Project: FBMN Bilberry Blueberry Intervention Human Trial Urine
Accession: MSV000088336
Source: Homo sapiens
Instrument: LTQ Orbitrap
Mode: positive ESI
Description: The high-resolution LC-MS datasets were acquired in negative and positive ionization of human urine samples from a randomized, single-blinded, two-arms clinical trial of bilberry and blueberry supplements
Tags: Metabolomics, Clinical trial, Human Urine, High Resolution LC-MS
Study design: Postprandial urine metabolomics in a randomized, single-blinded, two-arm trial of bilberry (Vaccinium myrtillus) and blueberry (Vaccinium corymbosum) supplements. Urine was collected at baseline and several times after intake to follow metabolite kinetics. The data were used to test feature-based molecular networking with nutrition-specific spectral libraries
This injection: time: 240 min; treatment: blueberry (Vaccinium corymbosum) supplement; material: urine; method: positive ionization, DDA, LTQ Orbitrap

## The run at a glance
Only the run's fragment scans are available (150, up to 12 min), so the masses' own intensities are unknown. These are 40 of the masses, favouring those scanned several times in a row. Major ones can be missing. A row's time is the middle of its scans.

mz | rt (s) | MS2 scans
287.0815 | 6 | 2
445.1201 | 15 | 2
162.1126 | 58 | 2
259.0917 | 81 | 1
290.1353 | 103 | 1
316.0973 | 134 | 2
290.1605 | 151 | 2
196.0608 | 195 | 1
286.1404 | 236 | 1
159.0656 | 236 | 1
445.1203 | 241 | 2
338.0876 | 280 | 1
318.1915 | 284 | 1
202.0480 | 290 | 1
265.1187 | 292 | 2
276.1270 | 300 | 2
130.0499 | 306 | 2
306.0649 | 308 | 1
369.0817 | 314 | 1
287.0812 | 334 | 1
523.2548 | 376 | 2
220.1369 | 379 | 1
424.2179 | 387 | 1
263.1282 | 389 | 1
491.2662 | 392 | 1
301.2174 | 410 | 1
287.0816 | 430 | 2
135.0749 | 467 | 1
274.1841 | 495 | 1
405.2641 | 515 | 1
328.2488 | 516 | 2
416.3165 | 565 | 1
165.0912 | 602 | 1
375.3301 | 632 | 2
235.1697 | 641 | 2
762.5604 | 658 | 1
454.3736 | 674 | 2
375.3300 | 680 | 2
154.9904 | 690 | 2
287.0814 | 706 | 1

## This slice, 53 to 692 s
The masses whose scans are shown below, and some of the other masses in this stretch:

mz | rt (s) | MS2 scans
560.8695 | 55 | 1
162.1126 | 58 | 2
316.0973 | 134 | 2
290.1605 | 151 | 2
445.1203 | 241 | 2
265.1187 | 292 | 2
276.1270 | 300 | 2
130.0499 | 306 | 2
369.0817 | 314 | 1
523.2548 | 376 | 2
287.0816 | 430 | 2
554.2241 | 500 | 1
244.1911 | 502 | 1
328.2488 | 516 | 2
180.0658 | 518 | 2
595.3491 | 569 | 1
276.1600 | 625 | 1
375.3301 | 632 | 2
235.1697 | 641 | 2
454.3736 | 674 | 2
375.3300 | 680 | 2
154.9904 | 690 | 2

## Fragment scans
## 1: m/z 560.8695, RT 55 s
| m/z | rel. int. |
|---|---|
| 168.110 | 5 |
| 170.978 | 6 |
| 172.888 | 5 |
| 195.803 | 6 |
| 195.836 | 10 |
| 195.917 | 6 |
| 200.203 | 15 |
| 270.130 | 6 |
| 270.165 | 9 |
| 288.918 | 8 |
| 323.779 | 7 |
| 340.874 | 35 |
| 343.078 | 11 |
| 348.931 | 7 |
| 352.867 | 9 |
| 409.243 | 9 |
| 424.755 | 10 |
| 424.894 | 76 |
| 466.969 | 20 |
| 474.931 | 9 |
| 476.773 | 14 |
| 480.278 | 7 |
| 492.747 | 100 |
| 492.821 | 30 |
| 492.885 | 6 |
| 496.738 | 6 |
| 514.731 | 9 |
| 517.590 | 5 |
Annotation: Reads as inorganic or metal-containing ion. (p = 0.65)

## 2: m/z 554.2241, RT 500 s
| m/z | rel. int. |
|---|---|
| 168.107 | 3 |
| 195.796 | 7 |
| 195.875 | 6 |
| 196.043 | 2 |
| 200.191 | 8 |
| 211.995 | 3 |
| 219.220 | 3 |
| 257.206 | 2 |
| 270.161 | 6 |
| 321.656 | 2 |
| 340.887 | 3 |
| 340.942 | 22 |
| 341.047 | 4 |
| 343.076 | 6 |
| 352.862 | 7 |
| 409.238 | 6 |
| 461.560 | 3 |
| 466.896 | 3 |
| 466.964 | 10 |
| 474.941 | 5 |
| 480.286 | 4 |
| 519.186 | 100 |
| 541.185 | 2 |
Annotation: Best ion formula, uncertain: C26H36NO12+. A better scan would help confirm this. (p = 0.69).
Peaks:
m/z 519.186 C26H31O11+ loss of H2O + NH3

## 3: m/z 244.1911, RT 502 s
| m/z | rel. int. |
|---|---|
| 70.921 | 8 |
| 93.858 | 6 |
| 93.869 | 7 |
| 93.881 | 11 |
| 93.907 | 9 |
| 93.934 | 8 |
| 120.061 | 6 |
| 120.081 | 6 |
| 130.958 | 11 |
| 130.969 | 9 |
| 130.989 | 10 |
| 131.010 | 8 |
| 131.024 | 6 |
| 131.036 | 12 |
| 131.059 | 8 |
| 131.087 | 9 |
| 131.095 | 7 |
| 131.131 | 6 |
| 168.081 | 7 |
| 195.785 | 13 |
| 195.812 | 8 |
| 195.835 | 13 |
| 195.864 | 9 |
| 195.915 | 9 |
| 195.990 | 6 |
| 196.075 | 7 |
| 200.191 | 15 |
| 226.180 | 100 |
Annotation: Best ion formula, uncertain: C13H26NO3+. Another ion of the same compound would help confirm this. (p = 0.74).
Peaks:
m/z 226.180 C13H24NO2+ loss of H2O
m/z 120.081 C8H10N+

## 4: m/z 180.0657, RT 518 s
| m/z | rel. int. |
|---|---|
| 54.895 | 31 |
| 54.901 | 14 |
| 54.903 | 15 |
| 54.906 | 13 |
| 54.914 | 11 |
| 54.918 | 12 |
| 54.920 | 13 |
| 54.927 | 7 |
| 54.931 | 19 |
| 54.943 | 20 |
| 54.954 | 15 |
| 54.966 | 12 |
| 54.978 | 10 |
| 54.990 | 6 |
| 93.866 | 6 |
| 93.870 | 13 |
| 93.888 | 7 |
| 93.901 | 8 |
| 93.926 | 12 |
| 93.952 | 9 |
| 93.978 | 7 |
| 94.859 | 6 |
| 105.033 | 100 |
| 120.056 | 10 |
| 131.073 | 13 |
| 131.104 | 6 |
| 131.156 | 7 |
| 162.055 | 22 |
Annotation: Likely formula C9H9NO3 ([M+H]+, ion C9H10NO3+). Some main peaks are unassigned, so the spectrum may be mixed.

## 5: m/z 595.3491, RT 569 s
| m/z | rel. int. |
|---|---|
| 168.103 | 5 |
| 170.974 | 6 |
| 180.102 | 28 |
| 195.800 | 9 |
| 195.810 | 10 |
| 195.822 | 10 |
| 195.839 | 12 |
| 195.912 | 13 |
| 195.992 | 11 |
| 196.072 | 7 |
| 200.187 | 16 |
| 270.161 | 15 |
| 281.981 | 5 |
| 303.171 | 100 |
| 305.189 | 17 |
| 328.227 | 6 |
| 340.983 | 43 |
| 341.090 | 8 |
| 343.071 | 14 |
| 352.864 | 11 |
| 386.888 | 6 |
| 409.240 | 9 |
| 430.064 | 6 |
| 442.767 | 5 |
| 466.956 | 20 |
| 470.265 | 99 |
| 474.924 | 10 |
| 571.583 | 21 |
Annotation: Best ion formula, uncertain: C33H47N4O6+. (p = 0.57). Class: Tetrapyrroles and derivatives.
Peaks:
m/z 328.227 C21H30NO2+
m/z 305.189 C22H25O+
m/z 303.171 C17H23N2O3+
m/z 270.161 C18H22O2+•
m/z 180.102 C10H14NO2+

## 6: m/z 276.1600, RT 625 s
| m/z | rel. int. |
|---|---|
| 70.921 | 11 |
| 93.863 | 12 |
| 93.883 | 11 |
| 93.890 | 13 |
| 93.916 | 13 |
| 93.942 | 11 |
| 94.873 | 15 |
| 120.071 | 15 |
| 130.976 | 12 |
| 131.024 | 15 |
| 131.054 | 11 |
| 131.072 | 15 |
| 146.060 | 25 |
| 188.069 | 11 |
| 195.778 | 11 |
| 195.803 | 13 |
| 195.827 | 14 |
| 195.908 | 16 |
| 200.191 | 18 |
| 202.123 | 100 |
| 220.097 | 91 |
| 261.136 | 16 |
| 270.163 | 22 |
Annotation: Candidate ion formulas, none certain: C16H22NO3+ 0.39. Mass differences fit C4H8 to 220.097.

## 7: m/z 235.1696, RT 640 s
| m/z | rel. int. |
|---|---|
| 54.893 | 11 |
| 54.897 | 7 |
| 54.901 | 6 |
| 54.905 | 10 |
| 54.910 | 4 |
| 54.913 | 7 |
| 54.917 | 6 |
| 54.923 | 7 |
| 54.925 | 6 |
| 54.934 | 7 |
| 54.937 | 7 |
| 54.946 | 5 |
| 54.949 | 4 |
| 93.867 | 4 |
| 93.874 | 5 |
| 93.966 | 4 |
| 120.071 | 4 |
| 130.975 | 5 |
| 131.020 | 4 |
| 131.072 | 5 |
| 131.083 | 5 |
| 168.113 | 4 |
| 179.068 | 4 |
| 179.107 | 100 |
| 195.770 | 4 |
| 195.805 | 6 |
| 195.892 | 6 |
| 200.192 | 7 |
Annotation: The ion is C15H23O2+. A better scan would help confirm this. (p = 0.90).
Peaks:
m/z 179.107 C11H15O2+ loss of C4H8

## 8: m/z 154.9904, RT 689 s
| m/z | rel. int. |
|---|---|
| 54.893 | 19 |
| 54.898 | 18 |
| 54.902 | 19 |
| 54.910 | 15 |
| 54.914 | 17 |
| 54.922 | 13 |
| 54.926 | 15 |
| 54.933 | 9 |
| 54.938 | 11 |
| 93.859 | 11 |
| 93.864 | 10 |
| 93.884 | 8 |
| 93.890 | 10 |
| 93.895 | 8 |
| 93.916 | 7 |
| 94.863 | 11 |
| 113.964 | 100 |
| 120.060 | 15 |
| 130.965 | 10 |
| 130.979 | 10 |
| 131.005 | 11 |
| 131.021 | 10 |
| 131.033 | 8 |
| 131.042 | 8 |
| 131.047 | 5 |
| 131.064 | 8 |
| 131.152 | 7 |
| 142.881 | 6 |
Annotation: Reads as inorganic or metal-containing ion. (p = 0.80)

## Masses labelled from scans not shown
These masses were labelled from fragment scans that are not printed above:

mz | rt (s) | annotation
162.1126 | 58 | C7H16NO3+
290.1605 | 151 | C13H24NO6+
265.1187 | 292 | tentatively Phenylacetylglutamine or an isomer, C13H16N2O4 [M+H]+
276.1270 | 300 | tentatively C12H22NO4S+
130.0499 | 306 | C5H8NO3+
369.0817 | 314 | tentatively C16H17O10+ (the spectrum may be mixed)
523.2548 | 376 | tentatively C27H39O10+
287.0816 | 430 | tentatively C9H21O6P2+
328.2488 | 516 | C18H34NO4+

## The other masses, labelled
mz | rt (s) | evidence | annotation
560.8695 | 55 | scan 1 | probably an inorganic or metal-containing ion
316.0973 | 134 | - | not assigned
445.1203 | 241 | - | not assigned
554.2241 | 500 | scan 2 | tentatively C26H36NO12+
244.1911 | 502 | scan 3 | tentatively C13H26NO3+
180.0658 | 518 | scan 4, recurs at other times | probably C9H9NO3 [M+H]+ (the spectrum may be mixed) (perhaps background, or a peak's tail)
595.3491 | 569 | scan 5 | tentatively C33H47N4O6+
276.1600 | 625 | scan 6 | not assigned
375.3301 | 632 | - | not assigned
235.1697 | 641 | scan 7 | probably C15H23O2+
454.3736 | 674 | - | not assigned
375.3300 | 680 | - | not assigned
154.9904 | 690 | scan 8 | probably an inorganic or metal-containing ion